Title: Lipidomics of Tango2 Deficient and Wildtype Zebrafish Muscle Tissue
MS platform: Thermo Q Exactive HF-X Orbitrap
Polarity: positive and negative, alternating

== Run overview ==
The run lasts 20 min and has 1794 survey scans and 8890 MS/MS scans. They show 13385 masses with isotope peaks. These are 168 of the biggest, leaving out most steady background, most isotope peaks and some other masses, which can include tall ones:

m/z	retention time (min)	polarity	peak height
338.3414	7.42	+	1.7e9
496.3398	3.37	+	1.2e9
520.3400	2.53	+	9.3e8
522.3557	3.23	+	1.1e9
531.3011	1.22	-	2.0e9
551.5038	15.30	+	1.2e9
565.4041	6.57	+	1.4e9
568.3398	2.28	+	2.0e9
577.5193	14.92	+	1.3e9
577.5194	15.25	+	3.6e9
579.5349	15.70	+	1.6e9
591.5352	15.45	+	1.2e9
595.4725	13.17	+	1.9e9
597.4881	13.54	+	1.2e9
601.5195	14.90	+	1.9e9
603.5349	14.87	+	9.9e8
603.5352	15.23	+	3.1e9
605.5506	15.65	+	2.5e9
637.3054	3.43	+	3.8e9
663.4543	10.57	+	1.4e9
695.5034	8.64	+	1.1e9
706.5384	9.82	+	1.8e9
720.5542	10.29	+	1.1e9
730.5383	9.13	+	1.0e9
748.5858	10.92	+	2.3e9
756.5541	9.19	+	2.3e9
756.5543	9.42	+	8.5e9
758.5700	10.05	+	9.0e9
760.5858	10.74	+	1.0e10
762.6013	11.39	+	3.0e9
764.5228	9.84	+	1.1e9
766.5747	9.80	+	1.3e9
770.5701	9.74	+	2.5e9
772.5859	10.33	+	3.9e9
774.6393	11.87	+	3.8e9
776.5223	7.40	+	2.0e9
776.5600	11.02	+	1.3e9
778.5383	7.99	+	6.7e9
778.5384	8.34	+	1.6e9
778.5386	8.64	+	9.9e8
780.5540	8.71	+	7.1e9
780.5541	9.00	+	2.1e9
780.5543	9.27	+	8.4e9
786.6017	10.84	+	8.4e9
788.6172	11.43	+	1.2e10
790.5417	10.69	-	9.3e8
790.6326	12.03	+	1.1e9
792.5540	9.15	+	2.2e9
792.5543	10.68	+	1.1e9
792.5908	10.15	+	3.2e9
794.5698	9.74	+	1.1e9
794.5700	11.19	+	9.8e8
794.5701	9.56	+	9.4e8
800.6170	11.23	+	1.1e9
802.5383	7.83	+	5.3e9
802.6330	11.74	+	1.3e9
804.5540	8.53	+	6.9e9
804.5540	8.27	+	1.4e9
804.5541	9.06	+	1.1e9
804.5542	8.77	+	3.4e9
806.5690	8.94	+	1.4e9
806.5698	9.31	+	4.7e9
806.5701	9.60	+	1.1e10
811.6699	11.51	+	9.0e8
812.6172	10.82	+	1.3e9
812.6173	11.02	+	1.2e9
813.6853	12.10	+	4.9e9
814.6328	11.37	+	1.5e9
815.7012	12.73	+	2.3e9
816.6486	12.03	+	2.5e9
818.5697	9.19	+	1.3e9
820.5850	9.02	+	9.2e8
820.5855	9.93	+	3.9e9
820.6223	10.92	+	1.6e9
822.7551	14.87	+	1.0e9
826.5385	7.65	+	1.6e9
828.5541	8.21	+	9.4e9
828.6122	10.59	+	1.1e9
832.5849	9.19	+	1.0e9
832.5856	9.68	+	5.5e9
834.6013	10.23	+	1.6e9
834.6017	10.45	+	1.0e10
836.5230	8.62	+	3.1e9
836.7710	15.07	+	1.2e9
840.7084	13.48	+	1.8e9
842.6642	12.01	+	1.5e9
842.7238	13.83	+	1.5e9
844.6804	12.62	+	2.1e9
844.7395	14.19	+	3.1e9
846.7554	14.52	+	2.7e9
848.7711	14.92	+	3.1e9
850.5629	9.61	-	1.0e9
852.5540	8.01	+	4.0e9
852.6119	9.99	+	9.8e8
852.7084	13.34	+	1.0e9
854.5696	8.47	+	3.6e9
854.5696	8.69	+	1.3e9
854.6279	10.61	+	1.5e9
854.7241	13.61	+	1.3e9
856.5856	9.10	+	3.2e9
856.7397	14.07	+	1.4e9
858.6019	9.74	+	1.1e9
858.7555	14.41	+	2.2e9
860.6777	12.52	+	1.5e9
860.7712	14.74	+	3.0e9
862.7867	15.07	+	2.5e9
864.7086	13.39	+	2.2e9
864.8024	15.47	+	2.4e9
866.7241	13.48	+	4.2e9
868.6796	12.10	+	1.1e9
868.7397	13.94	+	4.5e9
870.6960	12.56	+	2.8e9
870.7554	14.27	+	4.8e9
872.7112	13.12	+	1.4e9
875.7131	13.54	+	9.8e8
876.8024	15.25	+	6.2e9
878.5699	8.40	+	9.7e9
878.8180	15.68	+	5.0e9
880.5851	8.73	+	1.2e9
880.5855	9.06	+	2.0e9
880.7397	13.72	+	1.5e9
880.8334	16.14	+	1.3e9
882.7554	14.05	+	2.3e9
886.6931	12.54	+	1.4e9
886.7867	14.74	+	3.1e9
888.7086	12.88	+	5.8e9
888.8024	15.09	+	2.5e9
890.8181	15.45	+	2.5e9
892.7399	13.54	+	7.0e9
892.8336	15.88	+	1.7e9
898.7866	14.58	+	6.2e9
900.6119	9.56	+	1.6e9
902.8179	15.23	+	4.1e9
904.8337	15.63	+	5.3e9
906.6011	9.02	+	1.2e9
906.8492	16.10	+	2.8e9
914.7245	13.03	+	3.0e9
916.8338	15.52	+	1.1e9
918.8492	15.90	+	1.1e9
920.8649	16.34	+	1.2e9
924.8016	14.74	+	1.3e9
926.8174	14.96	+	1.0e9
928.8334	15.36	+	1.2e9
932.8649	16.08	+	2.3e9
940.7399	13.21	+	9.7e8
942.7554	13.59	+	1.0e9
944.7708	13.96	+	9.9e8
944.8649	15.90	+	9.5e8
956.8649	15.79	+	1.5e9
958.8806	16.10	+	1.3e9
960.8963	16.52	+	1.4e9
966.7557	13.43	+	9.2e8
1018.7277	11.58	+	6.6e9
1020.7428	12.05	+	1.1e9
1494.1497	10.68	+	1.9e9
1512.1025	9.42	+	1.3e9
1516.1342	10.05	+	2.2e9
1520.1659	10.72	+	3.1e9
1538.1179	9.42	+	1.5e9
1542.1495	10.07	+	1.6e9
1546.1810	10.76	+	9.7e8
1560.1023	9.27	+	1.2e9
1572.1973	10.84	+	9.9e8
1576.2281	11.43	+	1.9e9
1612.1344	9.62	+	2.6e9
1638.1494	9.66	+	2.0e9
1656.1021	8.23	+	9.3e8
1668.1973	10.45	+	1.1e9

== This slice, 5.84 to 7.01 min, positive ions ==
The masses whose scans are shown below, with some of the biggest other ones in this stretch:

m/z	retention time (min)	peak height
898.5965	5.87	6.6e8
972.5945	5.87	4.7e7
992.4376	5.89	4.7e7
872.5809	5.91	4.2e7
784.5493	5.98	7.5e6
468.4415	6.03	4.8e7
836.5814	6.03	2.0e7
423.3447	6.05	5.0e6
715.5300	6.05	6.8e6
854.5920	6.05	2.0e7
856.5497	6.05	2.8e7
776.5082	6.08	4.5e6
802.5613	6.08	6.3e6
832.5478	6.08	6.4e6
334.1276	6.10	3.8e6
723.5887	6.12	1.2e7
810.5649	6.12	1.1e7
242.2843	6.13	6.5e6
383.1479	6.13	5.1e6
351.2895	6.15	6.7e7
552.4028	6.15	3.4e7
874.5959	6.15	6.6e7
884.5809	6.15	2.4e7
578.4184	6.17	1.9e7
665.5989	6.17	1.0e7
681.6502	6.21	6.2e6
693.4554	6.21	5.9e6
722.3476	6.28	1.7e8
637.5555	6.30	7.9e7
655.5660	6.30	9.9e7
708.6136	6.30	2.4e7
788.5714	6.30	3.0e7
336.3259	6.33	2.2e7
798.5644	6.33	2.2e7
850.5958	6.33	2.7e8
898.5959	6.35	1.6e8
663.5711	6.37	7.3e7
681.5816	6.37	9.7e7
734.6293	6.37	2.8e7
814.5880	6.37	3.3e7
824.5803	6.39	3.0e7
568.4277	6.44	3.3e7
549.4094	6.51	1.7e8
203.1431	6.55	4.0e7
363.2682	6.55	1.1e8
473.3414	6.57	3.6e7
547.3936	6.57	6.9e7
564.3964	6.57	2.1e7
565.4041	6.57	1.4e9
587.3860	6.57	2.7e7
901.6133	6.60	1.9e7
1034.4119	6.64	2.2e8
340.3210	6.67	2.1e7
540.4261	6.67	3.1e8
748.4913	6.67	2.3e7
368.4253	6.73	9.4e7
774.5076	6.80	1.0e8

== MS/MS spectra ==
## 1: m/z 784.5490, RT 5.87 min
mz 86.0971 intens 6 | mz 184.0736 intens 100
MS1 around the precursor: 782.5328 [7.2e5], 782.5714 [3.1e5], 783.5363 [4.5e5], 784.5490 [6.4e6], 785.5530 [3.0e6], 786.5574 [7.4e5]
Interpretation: Ion formula probably C43H79NO9P+.
Peaks: 86.0971 C5H12N+; 184.0736 C5H15NO4P+

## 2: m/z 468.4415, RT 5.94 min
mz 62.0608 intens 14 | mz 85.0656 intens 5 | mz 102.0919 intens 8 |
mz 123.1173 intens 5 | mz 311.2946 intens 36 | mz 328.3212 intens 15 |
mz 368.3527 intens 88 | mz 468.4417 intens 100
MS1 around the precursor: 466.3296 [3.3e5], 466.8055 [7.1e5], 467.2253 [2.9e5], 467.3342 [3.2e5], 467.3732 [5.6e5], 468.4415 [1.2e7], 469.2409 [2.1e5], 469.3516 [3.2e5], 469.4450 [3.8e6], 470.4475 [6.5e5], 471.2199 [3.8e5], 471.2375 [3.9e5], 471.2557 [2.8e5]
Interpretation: [M+H]+ of C29H57NO3; probably CCCCCCCCCCCCCCCCCC(=O)OCCN1C(C)(C)CC(O)CC1(C)C or a near isomer. Confidence 0.71.
Peaks: 62.0608 C2H8NO+; 85.0656 C5H9O+; 102.0919 C5H12NO+; 123.1173 C9H15+; 311.2946 C20H39O2+; 328.3212 C20H42NO2+; 368.3527 C23H46NO2+; 468.4417 C29H58NO3+ (precursor)

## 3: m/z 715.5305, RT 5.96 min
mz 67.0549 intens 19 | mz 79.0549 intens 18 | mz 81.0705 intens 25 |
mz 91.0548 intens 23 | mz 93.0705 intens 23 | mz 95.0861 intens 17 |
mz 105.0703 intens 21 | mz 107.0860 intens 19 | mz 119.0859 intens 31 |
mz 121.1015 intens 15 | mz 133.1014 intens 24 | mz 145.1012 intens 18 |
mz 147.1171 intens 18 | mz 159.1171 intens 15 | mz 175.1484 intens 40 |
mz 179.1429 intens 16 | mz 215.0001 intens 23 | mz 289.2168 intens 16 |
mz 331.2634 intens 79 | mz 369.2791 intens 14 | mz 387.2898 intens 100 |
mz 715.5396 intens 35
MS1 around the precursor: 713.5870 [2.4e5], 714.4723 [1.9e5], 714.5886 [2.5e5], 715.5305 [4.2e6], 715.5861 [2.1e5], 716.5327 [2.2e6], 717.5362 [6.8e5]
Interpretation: Tentative formulas, best first: C47H71O5+, score 0.66. Top candidate: [M+H]+ of C47H70O5. Assuming C47H71O5+: fragments: 387.2898 C25H39O3+, 369.2791 C25H37O2+, 331.2634 C22H35O2+, 289.2168 C19H29O2+, 179.1429 C12H19O+, 175.1484 C13H19+, 159.1171 C12H15+, 147.1171 C11H15+, 145.1012 C11H13+, 133.1014 C10H13+, 121.1015 C9H13+, 119.0859 C9H11+, 107.0860 C8H11+, 105.0703 C8H9+, 95.0861 C7H11+, 93.0705 C7H9+, 91.0548 C7H7+, 81.0705 C6H9+, 79.0549 C6H7+, 67.0549 C5H7+.

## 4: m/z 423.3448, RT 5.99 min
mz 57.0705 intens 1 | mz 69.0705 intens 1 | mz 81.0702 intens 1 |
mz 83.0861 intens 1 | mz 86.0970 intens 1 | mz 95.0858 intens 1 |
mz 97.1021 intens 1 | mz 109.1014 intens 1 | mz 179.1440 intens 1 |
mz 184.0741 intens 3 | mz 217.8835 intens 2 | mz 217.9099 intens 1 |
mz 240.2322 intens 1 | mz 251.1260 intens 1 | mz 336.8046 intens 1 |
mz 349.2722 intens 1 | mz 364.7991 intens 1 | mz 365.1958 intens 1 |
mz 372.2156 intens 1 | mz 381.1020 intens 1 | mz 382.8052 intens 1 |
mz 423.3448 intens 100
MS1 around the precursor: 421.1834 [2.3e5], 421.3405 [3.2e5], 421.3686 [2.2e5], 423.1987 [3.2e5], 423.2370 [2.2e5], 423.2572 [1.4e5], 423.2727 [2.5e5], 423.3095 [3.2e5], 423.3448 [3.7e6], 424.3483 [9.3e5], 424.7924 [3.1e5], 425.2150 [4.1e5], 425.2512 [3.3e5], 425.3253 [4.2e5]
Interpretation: Low-mass fragments fit 109.1014 C8H13+, 97.1021 C7H13+, 95.0858 C7H11+, 86.0970 C5H12N+, 83.0861 C6H11+, 81.0702 C6H9+, 69.0705 C5H9+, 57.0705 C4H9+.

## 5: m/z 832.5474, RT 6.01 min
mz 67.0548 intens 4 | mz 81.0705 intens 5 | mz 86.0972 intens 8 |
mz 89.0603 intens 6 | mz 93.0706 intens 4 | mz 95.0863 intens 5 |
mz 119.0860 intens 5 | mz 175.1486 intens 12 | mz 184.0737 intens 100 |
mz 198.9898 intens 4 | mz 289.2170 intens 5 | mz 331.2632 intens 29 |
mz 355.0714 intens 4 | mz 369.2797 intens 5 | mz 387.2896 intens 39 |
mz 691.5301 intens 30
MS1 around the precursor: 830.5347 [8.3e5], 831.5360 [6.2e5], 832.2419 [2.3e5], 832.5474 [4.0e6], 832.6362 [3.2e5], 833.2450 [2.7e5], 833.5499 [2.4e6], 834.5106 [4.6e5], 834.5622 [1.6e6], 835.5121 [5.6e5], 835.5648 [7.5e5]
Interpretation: Composition C45H80NNaO9P+; not identified further. Confidence 0.95. Likely class: Glycerophospholipids. This ion alone may not settle the call.
Peaks: 67.0548 C5H7+; 81.0705 C6H9+; 86.0972 C5H12N+; 93.0706 C7H9+; 95.0863 C7H11+; 119.0860 C9H11+; 175.1486 C13H19+; 289.2170 C19H29O2+; 331.2632 C20H36NaO2+; 691.5301 C43H72NaO5+

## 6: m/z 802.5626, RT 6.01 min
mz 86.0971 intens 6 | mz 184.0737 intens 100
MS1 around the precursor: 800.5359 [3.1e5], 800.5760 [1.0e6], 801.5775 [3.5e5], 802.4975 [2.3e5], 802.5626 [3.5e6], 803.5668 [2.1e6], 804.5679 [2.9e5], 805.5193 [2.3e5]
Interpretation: Ion formula probably C43H81NO10P+.
Peaks: 86.0971 C5H12N+; 184.0737 C5H15NO4P+

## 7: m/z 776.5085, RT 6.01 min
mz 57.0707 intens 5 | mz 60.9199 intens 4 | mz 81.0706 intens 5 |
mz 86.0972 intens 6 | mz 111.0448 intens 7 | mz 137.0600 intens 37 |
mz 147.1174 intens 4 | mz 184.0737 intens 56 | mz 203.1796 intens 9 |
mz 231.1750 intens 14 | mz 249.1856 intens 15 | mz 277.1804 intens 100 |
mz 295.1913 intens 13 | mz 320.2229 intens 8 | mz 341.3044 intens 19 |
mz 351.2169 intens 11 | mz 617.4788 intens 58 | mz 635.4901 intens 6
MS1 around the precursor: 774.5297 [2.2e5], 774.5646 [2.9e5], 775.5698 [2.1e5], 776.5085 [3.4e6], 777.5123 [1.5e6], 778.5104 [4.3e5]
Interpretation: Ion formula probably C40H75NO11P+. Confidence 0.77.
Peaks: 57.0707 C4H9+; 81.0706 C6H9+; 86.0972 C5H12N+; 111.0448 C6H7O2+; 137.0600 C8H9O2+; 147.1174 C11H15+; 184.0737 C5H15NO4P+; 203.1796 C15H23+; 231.1750 C16H23O+; 249.1856 C16H25O2+; 277.1804 C17H25O3+; 295.1913 C17H27O4+; 320.2229 C19H30NO3+; 351.2169 C20H31O5+; 617.4788 C38H65O6+; 635.4901 C38H67O7+

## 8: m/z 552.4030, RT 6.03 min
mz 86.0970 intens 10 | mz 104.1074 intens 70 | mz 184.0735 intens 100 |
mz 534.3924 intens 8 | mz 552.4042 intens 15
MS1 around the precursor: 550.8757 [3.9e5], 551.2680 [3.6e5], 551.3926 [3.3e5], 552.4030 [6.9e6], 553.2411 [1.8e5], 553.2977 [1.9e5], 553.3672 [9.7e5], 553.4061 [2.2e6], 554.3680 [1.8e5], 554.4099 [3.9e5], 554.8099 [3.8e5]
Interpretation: Level 3: LPC 20:0 | C28H58NO7P | [M+H]+.
Peaks: 86.0970 C5H12N+; 104.1074 C5H14NO+; 184.0735 C5H15NO4P+; 534.3924 C28H57NO6P+ (H2O lost); 552.4042 C28H59NO7P+ (precursor)

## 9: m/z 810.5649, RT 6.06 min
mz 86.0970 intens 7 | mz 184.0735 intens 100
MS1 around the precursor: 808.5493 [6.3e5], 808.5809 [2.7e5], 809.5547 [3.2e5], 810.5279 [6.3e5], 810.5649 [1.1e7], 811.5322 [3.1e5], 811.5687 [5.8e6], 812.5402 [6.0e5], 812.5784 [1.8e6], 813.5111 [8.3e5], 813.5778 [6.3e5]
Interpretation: Ion formula probably C45H81NO9P+.
Peaks: 86.0970 C5H12N+; 184.0735 C5H15NO4P+

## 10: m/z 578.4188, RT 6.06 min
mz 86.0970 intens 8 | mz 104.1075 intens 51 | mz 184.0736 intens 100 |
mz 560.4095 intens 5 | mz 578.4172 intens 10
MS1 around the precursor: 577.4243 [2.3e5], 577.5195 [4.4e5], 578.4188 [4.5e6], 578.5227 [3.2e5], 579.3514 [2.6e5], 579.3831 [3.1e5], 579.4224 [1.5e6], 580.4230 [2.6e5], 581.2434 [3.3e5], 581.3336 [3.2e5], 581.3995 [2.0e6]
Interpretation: Lipid: LPC 22:1 (C30H60NO7P, [M+H]+). Double-bond position and branching are not determined.
Peaks: 86.0970 C5H12N+; 104.1075 C5H14NO+; 184.0736 C5H15NO4P+; 560.4095 C30H59NO6P+ (H2O lost); 578.4172 C30H61NO7P+ (precursor)

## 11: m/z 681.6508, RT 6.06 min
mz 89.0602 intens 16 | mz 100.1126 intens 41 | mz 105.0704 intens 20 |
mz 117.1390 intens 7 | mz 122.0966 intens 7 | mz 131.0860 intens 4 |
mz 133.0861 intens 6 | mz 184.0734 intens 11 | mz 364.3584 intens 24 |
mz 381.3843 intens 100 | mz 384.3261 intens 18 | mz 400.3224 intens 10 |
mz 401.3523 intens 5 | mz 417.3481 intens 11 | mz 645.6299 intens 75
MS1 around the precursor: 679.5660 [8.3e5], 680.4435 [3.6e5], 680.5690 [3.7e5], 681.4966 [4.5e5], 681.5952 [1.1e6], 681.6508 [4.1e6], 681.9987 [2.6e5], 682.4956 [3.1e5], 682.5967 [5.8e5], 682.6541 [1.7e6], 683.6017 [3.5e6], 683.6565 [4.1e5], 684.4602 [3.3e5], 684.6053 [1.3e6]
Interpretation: Likely formula C42H84N2O4 ([M+H]+, ion C42H85N2O4+). Confidence 0.96. Likely class: Fatty Acyls.
Peaks: 100.1126 C6H14N+; 105.0704 C8H9+; 117.1390 C6H17N2+; 122.0966 C8H12N+; 131.0860 C10H11+; 364.3584 C24H46NO+; 381.3843 C24H49N2O+; 645.6299 C42H81N2O2+ (2 H2O lost)

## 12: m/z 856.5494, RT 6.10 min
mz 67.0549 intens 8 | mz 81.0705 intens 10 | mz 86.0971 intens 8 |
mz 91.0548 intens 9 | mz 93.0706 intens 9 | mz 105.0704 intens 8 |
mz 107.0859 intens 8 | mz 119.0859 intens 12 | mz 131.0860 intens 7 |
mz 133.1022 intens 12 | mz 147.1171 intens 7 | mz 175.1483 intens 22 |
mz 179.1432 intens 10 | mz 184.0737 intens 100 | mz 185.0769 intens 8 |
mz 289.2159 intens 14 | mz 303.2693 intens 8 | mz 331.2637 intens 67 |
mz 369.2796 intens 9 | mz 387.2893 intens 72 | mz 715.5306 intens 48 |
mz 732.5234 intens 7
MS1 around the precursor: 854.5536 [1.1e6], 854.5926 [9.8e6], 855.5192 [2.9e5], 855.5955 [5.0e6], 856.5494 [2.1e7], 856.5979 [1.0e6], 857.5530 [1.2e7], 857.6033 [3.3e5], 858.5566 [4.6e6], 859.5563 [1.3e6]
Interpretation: Neutral losses: C2H8NO4P to 715.5306. Low-mass fragments fit 147.1171 C11H15+, 133.1022 C10H13+, 131.0860 C10H11+, 119.0859 C9H11+, 107.0859 C8H11+, 105.0704 C8H9+, 93.0706 C7H9+, 91.0548 C7H7+, 86.0971 C5H12N+, 81.0705 C6H9+, 67.0549 C5H7+.

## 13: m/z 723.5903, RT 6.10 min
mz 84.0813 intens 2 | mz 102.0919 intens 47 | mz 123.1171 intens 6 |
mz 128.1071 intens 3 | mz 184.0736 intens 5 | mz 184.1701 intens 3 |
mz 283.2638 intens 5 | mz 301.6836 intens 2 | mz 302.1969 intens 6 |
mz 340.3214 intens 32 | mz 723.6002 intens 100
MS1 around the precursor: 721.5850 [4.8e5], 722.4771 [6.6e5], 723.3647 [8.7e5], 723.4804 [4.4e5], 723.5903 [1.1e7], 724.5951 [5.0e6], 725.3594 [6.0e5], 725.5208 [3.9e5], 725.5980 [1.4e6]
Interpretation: Tentative formulas, best first: C42H79N2O7+, score 0.16. Low-mass fragments fit 123.1171 C9H15+, 102.0919 C5H12NO+, 84.0813 C5H10N+.

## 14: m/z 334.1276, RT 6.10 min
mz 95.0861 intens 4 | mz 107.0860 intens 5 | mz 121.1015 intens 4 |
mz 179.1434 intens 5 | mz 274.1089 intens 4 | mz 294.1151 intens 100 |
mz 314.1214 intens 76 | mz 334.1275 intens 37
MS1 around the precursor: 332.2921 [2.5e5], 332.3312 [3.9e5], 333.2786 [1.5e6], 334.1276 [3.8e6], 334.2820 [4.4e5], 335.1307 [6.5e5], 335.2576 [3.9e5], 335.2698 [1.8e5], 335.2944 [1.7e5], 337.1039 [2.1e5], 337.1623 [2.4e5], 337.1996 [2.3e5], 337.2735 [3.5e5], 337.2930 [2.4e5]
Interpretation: Neutral losses: HF to 314.1214. Low-mass fragments fit 107.0860 C8H11+.

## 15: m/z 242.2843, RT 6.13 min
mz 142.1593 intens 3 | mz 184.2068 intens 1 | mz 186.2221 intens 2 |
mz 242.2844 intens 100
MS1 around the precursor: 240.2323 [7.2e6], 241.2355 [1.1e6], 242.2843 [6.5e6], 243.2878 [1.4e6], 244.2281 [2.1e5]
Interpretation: Tentatively Tetrabutylammonium, CCCC[N+](CCCC)(CCCC)CCCC (C16H36N, [M]+). Confidence 0.54. Likely class: Organonitrogen compounds.
Peaks: 142.1593 C9H20N+; 184.2068 C12H26N+ (C4H10 lost); 186.2221 C12H28N+ (C4H8 lost); 242.2844 C16H36N+ (precursor)
Ranked candidates for C16H36N [M]+: 54% Tetrabutylammonium, CCCC[N+](CCCC)(CCCC)CCCC; 46% not listed

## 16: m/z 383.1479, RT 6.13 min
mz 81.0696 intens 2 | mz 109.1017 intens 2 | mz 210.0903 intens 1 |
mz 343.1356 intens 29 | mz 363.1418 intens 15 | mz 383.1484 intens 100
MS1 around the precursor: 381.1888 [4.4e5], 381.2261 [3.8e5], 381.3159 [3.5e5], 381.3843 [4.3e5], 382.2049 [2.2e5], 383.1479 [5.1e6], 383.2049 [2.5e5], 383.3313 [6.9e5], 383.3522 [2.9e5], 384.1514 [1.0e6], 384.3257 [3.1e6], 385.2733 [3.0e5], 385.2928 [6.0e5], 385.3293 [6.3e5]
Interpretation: Neutral losses: HF to 363.1418. Low-mass fragments fit 109.1017 C8H13+, 81.0696 C6H9+.

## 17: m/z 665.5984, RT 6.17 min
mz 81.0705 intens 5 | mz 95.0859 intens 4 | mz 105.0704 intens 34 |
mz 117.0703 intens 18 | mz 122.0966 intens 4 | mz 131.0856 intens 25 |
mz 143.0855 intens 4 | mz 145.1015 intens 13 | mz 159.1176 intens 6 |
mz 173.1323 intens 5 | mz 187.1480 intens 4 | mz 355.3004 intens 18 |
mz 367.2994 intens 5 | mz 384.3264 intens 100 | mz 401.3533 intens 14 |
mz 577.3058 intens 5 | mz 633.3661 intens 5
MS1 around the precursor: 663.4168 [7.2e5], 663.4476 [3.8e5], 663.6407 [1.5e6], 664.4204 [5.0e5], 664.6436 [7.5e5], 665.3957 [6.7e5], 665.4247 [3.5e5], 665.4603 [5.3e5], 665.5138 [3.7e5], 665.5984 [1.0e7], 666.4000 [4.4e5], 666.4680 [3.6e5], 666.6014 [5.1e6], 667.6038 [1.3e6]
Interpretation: Ion formula probably C44H77N2O2+. Confidence 0.53.
Peaks: 81.0705 C6H9+; 95.0859 C7H11+; 105.0704 C8H9+; 117.0703 C9H9+; 122.0966 C8H12N+; 131.0856 C10H11+; 143.0855 C11H11+; 145.1015 C11H13+; 159.1176 C12H15+; 173.1323 C13H17+; 187.1480 C14H19+; 355.3004 C25H39O+; 384.3264 C26H42NO+; 401.3533 C26H45N2O+
Ranked candidates for C44H76N2O2 [M+H]+: 10% CCCCCCCCC=CCCCCCCCC(=O)NCc1cccc(CNC(=O)CCCCCCCC=CCCCCCCCC)c1; 5% CCCCCCCCC=CCCCCCCCC(=O)NCc1ccc(CNC(=O)CCCCCCCC=CCCCCCCCC)cc1; 85% not listed

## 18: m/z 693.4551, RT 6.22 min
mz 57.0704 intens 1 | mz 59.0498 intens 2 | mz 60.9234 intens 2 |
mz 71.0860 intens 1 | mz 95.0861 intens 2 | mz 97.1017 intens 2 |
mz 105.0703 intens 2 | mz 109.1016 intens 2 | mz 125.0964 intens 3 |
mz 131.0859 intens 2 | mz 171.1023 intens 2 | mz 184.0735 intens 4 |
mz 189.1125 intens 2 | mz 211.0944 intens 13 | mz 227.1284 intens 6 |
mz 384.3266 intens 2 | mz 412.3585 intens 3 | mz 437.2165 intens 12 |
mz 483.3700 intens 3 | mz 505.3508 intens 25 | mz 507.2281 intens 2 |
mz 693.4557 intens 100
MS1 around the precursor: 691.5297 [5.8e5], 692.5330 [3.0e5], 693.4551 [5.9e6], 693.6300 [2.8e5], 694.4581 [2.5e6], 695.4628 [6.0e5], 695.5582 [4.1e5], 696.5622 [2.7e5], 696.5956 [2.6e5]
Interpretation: Ion formula probably C37H66NaO10+.
Peaks: 57.0704 C4H9+; 59.0498 C3H7O+; 71.0860 C5H11+; 95.0861 C7H11+; 97.1017 C7H13+; 105.0703 C8H9+; 109.1016 C8H13+; 125.0964 C8H13O+; 131.0859 C10H11+; 171.1023 C9H15O3+; 189.1125 C9H17O4+; 211.0944 C9H16NaO4+; 227.1284 C12H19O4+; 437.2165 C21H34NaO8+; 483.3700 C28H51O6+; 505.3508 C28H50NaO6+; 693.4557 C37H66NaO10+ (precursor)

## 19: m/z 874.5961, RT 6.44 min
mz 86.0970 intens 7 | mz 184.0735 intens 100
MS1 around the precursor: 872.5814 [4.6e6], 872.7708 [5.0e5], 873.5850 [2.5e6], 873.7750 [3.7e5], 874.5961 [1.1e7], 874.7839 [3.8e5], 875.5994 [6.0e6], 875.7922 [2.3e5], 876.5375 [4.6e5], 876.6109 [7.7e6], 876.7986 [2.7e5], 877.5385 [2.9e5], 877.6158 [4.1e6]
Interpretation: Likely the lipid PC 42:8;O (C50H84NO9P, [M+H]+). Confidence 0.83.
Peaks: 86.0970 C5H12N+; 184.0735 C5H15NO4P+

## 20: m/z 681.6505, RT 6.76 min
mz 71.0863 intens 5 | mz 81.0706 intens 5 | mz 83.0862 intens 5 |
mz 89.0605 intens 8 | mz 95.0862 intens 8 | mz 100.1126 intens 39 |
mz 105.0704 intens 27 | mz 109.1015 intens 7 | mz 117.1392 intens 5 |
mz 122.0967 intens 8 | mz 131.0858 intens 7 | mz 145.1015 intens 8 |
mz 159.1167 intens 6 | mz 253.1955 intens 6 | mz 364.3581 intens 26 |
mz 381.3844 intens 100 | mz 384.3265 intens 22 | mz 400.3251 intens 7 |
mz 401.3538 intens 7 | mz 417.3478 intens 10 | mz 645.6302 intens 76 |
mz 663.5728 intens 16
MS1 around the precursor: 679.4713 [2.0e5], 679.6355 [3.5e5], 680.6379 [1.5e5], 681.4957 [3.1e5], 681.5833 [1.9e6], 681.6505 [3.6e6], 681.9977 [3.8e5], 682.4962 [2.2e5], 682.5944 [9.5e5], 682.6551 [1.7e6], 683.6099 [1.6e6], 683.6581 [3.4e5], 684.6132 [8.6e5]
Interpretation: Likely formula C42H84N2O4 ([M+H]+, ion C42H85N2O4+). Confidence 0.95. Likely class: Fatty Acyls.
Peaks: 71.0863 C5H11+; 81.0706 C6H9+; 83.0862 C6H11+; 95.0862 C7H11+; 100.1126 C6H14N+; 105.0704 C8H9+; 109.1015 C8H13+; 117.1392 C6H17N2+; 122.0967 C8H12N+; 131.0858 C10H11+; 145.1015 C11H13+; 159.1167 C12H15+; 253.1955 C19H25+; 364.3581 C24H46NO+; 381.3844 C24H49N2O+; 645.6302 C42H81N2O2+ (2 H2O lost)

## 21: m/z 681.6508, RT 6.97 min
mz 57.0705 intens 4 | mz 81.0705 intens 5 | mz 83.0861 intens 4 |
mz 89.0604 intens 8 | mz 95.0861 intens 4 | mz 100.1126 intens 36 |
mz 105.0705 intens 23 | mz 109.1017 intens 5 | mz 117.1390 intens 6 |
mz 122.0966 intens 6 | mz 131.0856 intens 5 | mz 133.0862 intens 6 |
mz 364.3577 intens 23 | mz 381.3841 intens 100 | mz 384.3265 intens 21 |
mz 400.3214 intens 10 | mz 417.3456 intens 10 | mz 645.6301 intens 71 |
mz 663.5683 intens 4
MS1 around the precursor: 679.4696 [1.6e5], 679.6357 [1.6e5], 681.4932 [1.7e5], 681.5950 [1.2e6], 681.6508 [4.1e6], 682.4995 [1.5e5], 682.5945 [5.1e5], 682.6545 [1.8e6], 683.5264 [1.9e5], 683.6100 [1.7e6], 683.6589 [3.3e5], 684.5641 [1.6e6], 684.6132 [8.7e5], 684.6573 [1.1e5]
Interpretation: Likely formula C42H84N2O4 ([M+H]+, ion C42H85N2O4+). Confidence 0.96.
Peaks: 57.0705 C4H9+; 81.0705 C6H9+; 83.0861 C6H11+; 95.0861 C7H11+; 100.1126 C6H14N+; 105.0705 C8H9+; 109.1017 C8H13+; 117.1390 C6H17N2+; 122.0966 C8H12N+; 131.0856 C10H11+; 364.3577 C24H46NO+; 381.3841 C24H49N2O+; 645.6301 C42H81N2O2+ (2 H2O lost)

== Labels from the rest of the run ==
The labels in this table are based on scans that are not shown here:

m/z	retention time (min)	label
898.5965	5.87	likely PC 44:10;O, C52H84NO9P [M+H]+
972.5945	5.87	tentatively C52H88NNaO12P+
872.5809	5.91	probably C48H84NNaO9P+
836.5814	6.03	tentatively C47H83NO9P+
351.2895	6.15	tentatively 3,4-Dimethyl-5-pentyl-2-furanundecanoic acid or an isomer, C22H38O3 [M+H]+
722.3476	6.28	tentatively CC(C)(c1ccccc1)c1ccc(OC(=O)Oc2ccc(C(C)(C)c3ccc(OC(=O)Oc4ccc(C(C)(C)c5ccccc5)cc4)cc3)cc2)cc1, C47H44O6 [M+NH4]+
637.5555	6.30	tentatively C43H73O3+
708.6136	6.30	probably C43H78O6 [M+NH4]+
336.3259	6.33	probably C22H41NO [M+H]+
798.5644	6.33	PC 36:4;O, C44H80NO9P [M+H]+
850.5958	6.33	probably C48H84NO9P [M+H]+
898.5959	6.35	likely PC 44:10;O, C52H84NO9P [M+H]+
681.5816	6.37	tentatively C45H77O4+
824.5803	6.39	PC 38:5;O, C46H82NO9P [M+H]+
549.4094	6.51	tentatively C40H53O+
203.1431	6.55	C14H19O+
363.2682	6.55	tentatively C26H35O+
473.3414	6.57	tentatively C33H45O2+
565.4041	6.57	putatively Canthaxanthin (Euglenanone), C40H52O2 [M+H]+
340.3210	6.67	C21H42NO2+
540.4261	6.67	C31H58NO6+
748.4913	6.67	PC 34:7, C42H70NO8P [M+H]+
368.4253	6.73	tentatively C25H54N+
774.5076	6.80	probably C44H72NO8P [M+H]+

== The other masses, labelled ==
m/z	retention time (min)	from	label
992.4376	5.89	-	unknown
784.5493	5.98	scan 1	tentatively C43H79NO9P+
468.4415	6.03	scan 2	likely CCCCCCCCCCCCCCCCCC(=O)OCCN1C(C)(C)CC(O)CC1(C)C or an isomer, C29H57NO3 [M+H]+, usually a lab contaminant
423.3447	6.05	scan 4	unknown
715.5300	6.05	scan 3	unknown
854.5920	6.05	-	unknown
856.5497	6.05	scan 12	unknown
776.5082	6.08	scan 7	tentatively C40H75NO11P+
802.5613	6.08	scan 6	tentatively C43H81NO10P+
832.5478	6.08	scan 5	probably C45H80NNaO9P+
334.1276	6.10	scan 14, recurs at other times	unknown (perhaps background, or a peak's tail)
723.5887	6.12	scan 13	unknown
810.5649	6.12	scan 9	tentatively C45H81NO9P+
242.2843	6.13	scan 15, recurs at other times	tentatively Tetrabutylammonium, C16H36N [M]+, usually a lab contaminant (perhaps background, or a peak's tail)
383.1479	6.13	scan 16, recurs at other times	unknown (perhaps background, or a peak's tail)
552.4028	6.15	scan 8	LPC 20:0, C28H58NO7P [M+H]+
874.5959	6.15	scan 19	likely PC 42:8;O, C50H84NO9P [M+H]+
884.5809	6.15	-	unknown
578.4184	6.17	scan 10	LPC 22:1, C30H60NO7P [M+H]+
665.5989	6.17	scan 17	tentatively C44H77N2O2+
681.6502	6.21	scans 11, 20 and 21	probably C42H84N2O4 [M+H]+
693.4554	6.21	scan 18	tentatively C37H66NaO10+
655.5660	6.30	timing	probably [M+H-2H2O]+ of the molecule that gives 708.6136 (C43H78O6)
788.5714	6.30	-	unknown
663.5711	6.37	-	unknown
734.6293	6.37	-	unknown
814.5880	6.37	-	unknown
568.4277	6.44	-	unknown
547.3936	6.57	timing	probably [M+H-H2O]+ of the molecule that gives 565.4041 (putatively Canthaxanthin (Euglenanone))
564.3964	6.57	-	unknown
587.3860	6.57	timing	probably [M+Na]+ of the molecule that gives 565.4041 (putatively Canthaxanthin (Euglenanone))
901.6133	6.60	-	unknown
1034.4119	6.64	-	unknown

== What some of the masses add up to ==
- At 6.30 min, 2 masses probably come from one molecule, C43H78O6: 708.6136 [M+NH4]+ and 655.5660 [M+H-2H2O]+.
- At 6.57 min, 3 masses probably come from one molecule, putatively Canthaxanthin (Euglenanone) (C40H52O2): 565.4041 [M+H]+, 587.3860 [M+Na]+ and 547.3936 [M+H-H2O]+.